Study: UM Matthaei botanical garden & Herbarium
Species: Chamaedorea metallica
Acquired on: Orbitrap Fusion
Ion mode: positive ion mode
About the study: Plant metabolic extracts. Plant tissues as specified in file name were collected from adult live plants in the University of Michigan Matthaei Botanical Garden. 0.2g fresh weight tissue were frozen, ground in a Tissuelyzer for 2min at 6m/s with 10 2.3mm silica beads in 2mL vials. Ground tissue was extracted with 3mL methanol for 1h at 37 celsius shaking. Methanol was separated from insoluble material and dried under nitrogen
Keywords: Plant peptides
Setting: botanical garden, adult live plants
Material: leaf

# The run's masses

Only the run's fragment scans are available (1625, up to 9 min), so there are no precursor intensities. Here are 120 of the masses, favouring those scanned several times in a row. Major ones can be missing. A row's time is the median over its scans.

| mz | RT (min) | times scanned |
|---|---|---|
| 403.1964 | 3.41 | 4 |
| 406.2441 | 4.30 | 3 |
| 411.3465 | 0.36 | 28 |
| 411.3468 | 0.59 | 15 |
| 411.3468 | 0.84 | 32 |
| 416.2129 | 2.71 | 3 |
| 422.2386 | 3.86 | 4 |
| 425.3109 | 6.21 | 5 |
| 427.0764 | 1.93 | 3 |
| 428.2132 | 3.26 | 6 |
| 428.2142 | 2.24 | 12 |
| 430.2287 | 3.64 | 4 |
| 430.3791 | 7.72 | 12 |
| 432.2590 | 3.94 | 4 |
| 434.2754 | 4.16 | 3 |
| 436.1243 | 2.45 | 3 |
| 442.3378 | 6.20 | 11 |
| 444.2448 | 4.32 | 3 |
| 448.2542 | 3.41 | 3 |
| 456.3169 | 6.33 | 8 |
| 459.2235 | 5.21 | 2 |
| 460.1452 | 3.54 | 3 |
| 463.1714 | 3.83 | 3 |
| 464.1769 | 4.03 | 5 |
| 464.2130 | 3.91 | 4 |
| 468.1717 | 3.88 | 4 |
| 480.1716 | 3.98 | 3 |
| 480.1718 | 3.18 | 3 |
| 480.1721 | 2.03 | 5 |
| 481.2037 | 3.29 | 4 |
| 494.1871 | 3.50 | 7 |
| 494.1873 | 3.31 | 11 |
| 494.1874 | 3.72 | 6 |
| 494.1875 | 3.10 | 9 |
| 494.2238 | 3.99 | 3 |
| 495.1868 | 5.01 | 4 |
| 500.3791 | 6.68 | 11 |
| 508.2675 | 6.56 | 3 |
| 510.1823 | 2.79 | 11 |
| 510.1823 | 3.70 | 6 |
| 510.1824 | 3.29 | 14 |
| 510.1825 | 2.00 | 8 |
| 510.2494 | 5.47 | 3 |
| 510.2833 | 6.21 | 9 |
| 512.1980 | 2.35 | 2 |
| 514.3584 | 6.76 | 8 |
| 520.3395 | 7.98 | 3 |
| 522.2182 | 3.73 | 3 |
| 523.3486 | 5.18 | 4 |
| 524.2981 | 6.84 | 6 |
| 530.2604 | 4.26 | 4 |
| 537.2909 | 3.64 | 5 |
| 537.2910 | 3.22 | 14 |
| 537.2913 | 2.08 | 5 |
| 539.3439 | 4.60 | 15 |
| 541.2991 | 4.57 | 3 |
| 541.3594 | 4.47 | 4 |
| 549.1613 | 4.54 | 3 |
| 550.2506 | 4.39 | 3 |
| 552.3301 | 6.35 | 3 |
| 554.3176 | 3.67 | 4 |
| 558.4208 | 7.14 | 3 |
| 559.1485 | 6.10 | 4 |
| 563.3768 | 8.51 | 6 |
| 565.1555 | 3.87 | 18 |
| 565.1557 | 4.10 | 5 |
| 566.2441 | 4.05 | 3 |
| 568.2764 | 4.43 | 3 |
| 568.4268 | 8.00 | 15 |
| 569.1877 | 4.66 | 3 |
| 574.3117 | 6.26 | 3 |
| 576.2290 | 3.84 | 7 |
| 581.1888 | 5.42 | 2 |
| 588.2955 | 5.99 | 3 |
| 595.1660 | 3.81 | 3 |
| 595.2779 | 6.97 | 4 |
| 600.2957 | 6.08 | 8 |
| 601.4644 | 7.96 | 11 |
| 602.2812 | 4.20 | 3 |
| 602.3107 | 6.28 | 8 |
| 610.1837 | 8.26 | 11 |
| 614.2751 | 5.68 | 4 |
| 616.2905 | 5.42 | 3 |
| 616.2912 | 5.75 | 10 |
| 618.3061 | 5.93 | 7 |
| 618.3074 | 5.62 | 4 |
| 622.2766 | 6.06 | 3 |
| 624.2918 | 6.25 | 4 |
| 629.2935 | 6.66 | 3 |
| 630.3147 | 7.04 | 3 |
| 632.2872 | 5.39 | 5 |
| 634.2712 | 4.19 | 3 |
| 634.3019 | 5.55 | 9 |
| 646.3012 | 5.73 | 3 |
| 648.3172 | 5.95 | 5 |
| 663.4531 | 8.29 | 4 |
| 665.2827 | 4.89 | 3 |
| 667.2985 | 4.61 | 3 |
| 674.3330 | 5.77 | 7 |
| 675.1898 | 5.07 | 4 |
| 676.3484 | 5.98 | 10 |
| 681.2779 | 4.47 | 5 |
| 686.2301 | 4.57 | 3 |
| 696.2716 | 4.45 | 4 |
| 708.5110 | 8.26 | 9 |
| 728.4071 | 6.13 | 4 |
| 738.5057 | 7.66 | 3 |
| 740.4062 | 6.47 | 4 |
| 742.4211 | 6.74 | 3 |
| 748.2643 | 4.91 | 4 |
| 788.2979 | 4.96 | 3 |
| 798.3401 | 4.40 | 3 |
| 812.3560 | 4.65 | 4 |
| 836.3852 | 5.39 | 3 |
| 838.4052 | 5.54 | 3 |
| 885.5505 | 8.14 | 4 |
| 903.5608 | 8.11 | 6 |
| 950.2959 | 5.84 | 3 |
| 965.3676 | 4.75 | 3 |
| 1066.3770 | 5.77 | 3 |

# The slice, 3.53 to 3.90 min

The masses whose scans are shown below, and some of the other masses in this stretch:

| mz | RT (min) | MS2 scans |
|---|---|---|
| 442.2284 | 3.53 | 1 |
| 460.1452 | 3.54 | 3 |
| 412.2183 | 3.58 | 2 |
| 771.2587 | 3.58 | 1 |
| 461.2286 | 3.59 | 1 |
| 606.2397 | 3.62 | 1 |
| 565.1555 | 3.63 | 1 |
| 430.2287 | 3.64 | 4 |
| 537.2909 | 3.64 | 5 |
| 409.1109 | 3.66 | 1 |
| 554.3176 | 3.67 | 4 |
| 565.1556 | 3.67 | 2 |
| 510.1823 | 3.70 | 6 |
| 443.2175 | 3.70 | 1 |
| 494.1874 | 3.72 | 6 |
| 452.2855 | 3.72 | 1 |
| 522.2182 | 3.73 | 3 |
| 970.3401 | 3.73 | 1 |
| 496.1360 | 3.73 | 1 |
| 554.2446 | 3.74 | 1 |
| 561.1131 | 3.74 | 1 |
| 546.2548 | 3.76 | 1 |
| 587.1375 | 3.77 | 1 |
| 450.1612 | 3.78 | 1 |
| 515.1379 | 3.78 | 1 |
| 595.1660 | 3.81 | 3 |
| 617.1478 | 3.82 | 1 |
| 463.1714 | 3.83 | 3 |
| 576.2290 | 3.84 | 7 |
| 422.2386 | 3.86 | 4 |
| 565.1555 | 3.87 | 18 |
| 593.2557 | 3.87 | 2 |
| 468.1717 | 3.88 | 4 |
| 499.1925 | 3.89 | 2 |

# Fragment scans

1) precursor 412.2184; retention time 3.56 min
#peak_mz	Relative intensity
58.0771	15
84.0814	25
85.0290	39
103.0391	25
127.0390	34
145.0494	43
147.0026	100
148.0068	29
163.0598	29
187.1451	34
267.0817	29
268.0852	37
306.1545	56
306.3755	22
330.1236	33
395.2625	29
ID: Tentative composition C17H34NO10+. A better scan would help confirm this.

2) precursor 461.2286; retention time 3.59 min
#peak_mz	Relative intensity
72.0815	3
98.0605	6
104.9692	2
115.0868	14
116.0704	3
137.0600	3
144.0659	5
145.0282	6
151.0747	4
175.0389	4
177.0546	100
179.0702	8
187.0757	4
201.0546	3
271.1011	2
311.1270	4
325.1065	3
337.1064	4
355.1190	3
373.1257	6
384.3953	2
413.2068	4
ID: Likely formula C24H32N2O7 ([M+H]+, ion C24H33N2O7+). A better scan would help confirm this.

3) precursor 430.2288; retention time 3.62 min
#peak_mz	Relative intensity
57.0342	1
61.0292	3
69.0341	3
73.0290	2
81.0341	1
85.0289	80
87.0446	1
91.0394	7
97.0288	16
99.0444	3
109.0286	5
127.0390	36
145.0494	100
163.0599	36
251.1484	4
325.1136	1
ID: Likely formula C17H32O11 ([M+NH4]+, ion C17H36NO11+). Class: Fatty Acyls.
Possible structures for C17H32O11 [M+NH4]+ (probability): CCCCCOC1OC(CO)C(OC2OC(CO)C(O)C(O)C2O)C(O)C1O (0.07) | CCCC(C)OC1OC(COC2OC(CO)C(O)C(O)C2O)C(O)C(O)C1O (0.04) | Isopentyl gentiobioside, CC(C)CCOC1OC(COC2OC(CO)C(O)C(O)C2O)C(O)C(O)C1O (0.03) | something else (0.86)

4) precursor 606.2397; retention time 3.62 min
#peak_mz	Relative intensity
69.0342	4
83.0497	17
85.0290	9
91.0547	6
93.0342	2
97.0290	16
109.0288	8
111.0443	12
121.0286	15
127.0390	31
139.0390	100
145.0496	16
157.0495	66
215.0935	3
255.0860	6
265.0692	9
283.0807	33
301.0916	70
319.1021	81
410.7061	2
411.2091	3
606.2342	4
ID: Assigned ions: 319.1021 C13H19O9+, 301.0916 C13H17O8+, 139.0390 C7H7O3+. Tentative composition C26H40NO15+.

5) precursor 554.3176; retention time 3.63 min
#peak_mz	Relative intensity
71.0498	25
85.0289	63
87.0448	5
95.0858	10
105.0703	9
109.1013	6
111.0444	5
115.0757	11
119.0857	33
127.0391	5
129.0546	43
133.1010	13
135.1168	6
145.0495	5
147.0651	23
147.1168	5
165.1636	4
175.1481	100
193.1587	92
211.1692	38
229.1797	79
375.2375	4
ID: Likely formula C25H44O12 ([M+NH4]+, ion C25H48NO12+).

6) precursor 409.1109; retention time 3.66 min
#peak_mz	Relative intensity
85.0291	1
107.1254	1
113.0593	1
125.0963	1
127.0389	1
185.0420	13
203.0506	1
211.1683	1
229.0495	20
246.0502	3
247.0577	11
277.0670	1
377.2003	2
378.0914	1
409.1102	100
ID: Precursor loses C6H10O5 to 247.0577. Candidate ion formulas, none certain: C23H21O5S+, score 0.53. If C23H21O5S+: peaks explained: 247.0577 C17H11S+, 229.0495 C13H9O4+, 185.0420 C12H9S+.

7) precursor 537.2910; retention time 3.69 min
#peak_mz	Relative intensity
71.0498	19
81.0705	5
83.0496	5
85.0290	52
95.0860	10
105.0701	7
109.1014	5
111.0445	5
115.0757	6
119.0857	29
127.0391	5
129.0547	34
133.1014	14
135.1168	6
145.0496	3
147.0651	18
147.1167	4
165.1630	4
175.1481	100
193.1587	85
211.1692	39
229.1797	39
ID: Elutes with scan 5, and together they fit one molecule, C25H44O12, as [M+NH4]+ there and [M+H]+ here. So this ion is probably C25H45O12+.

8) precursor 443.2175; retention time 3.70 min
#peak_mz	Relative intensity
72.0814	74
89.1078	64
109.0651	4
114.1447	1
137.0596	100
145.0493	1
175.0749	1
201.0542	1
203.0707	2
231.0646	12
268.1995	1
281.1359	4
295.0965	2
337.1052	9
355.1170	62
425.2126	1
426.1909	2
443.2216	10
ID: Composition C24H31N2O6+; not identified further.

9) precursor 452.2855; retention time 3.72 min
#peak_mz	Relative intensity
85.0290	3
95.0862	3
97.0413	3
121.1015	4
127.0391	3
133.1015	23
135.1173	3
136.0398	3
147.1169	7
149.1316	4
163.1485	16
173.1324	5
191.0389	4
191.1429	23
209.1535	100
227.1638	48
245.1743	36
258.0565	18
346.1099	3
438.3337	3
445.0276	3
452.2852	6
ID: Likely formula C21H38O9 ([M+NH4]+, ion C21H42NO9+).

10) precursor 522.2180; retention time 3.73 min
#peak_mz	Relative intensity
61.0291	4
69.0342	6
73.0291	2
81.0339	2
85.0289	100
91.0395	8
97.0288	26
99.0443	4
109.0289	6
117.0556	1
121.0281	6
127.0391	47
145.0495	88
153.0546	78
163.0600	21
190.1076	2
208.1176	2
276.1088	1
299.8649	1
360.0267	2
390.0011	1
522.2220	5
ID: Likely formula C22H32O13 ([M+NH4]+, ion C22H36NO13+).

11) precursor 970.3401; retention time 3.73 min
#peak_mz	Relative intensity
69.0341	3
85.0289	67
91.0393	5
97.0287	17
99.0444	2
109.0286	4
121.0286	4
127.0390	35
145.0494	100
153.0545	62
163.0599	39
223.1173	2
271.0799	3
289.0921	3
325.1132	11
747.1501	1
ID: Assigned ions: 325.1132 C12H21O10+, 163.0599 C6H11O5+, 153.0545 C8H9O3+, 145.0494 C6H9O4+, 97.0287 C5H5O2+, 85.0289 C4H5O2+. Likely formula C40H56O26 ([M+NH4]+, ion C40H60NO26+).

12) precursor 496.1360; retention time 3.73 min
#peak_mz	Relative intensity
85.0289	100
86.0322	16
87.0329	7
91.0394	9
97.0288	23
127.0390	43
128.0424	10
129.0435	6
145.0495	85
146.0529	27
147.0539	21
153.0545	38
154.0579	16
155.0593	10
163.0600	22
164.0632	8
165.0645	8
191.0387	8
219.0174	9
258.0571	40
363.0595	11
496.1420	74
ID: Small ions: 97.0288 C5H5O2+, 91.0394 C3H7O3+, 85.0289 C4H5O2+.

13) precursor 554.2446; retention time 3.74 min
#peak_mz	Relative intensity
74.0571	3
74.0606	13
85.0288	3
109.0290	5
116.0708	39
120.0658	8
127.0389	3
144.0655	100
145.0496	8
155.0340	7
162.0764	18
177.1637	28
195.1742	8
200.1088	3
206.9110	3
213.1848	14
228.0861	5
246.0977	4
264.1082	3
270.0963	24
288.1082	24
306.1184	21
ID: Tentative composition C23H40NO14+.

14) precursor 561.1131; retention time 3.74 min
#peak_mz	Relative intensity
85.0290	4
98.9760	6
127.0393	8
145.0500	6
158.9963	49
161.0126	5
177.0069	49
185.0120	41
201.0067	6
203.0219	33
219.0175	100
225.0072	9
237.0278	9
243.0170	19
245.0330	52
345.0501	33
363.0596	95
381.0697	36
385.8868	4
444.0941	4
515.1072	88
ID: Precursor loses CH2O2 to 515.1072.

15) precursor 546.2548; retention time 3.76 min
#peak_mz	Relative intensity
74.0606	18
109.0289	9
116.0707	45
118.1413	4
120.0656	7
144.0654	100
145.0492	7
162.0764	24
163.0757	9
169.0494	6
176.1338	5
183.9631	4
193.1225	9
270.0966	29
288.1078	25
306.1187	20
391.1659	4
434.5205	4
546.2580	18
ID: Tentative composition C25H40NO12+. This ion alone may not settle the call.

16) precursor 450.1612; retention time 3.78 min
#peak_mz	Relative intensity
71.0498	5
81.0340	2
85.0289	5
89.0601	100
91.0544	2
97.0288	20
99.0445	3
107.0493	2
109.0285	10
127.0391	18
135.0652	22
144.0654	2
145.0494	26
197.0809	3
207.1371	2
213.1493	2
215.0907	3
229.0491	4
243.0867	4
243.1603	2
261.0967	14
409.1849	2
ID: Likely formula C18H24O12 ([M+NH4]+, ion C18H28NO12+). Class: Organooxygen compounds.

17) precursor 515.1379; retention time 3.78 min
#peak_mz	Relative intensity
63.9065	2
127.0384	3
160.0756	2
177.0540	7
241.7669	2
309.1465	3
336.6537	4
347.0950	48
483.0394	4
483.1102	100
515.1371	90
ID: Tentative composition C20H28NaO14+. A better scan would help confirm this.

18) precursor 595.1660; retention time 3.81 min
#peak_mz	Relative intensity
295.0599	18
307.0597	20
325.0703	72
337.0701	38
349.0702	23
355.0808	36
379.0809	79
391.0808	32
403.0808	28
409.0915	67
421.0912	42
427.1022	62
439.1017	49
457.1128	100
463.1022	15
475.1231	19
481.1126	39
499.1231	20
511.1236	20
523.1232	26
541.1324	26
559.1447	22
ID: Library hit: Vicenin 2; C27H30O15; [M+H]+; O=c1cc(-c2ccc(O)cc2)oc2c(C3OC(CO)C(O)C(O)C3O)c(O)c(C3OC(CO)C(O)C(O)C3O)c(O)c12. Class: Flavonoids.

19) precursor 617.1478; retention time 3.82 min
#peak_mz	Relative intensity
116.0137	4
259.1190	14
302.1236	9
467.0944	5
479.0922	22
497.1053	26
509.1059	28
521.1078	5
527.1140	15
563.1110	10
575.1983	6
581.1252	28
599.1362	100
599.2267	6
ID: Appears at about the same time as scan 18, and together they fit one molecule, C27H30O15, as [M+H]+ there and [M+Na]+ here. Precursor loses H2O to 599.1362, 2 H2O to 581.1252. Peaks explained: 599.1362 C27H28NaO14+, 509.1059 C24H22NaO11+, 497.1053 C23H22NaO11+. Likely Vicenin 2, O=c1cc(-c2ccc(O)cc2)oc2c(C3OC(CO)C(O)C(O)C3O)c(O)c(C3OC(CO)C(O)C(O)C3O)c(O)c12 (C27H30O15, [M+Na]+). Class: Flavonoids.
Possible structures for C27H30O15 [M+Na]+ (probability): Vicenin 2, O=c1cc(-c2ccc(O)cc2)oc2c(C3OC(CO)C(O)C(O)C3O)c(O)c(C3OC(CO)C(O)C(O)C3O)c(O)c12 (0.82) | O=c1c(-c2ccc(O)cc2)coc2c(C3OC(CO)C(O)C(O)C3O)c(O)c(C3OC(CO)C(O)C(O)C3O)c(O)c12 (0.04) | something else (0.14)

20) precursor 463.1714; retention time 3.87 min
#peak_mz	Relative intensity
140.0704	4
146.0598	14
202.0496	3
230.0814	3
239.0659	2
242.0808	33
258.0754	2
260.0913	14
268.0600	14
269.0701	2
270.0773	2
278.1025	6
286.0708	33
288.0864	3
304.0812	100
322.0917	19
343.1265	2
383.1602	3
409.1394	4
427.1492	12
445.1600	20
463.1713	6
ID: Precursor loses H2O to 445.1600, 2 H2O to 427.1492, C8H13NO5 to 260.0913. Assigned ions: 445.1600 C22H25N2O8+, 322.0917 C15H16NO7+, 304.0812 C15H14NO6+, 286.0708 C15H12NO5+, 268.0600 C15H10NO4+, 242.0808 C14H12NO3+. Tentative composition C22H27N2O9+.

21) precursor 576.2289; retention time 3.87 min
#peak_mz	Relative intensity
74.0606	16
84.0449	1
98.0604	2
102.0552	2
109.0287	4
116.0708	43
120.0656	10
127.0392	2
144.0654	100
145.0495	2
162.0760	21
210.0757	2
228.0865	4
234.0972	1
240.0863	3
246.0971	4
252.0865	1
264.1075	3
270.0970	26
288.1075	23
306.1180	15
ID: Composition C25H38NO14+; not identified further.

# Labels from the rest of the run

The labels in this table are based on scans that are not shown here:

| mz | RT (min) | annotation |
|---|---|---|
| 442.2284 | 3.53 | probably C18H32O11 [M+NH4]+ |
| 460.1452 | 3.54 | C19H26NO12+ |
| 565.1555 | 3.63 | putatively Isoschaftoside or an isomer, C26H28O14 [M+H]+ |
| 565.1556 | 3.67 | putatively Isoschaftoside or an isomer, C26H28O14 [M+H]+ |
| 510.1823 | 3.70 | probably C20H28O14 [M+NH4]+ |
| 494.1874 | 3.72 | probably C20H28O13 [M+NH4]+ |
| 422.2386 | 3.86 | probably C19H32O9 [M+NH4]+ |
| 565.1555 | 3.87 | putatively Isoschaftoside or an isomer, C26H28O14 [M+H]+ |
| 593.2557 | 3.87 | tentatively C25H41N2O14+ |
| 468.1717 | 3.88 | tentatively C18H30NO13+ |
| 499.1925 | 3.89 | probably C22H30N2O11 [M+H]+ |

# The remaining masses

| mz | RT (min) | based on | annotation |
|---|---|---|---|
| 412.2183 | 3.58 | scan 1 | tentatively C17H34NO10+ |
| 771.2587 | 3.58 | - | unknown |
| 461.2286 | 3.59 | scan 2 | probably C24H32N2O7 [M+H]+ |
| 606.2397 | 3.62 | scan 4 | tentatively C26H40NO15+ |
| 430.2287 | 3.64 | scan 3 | probably C17H32O11 [M+NH4]+ |
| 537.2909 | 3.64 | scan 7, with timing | probably [M+H]+ of the molecule that gives 554.3176 (C25H44O12) |
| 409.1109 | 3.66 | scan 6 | unknown |
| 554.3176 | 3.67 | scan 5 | probably C25H44O12 [M+NH4]+ |
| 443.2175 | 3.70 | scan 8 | C24H31N2O6+ |
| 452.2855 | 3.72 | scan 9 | probably C21H38O9 [M+NH4]+ |
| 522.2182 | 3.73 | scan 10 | probably C22H32O13 [M+NH4]+ |
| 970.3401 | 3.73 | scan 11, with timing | probably [2M+NH4]+ of the molecule that gives 494.1874 (C20H28O13) |
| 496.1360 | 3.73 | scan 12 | unknown |
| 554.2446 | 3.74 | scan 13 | tentatively C23H40NO14+ |
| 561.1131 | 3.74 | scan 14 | unknown |
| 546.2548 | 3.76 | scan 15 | tentatively C25H40NO12+ |
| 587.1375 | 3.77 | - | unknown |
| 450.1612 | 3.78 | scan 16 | probably C18H24O12 [M+NH4]+ |
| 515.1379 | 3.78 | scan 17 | tentatively C20H28NaO14+ |
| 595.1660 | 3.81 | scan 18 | putatively Vicenin 2, C27H30O15 [M+H]+ |
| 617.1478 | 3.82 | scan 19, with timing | probably [M+Na]+ of the molecule that gives 595.1660 (putatively Vicenin 2) |
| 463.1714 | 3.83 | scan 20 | tentatively C22H27N2O9+ |
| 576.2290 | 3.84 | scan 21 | C25H38NO14+ |

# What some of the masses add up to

- At 3.67 min, 2 masses probably come from one molecule, C25H44O12: 554.3176 [M+NH4]+ and 537.2909 [M+H]+.
- At 3.72 min, 2 masses probably come from one molecule, C20H28O13: 494.1874 [M+NH4]+ and 970.3401 [2M+NH4]+.
- At 3.81 min, 2 masses probably come from one molecule, putatively Vicenin 2 (C27H30O15): 595.1660 [M+H]+ and 617.1478 [M+Na]+.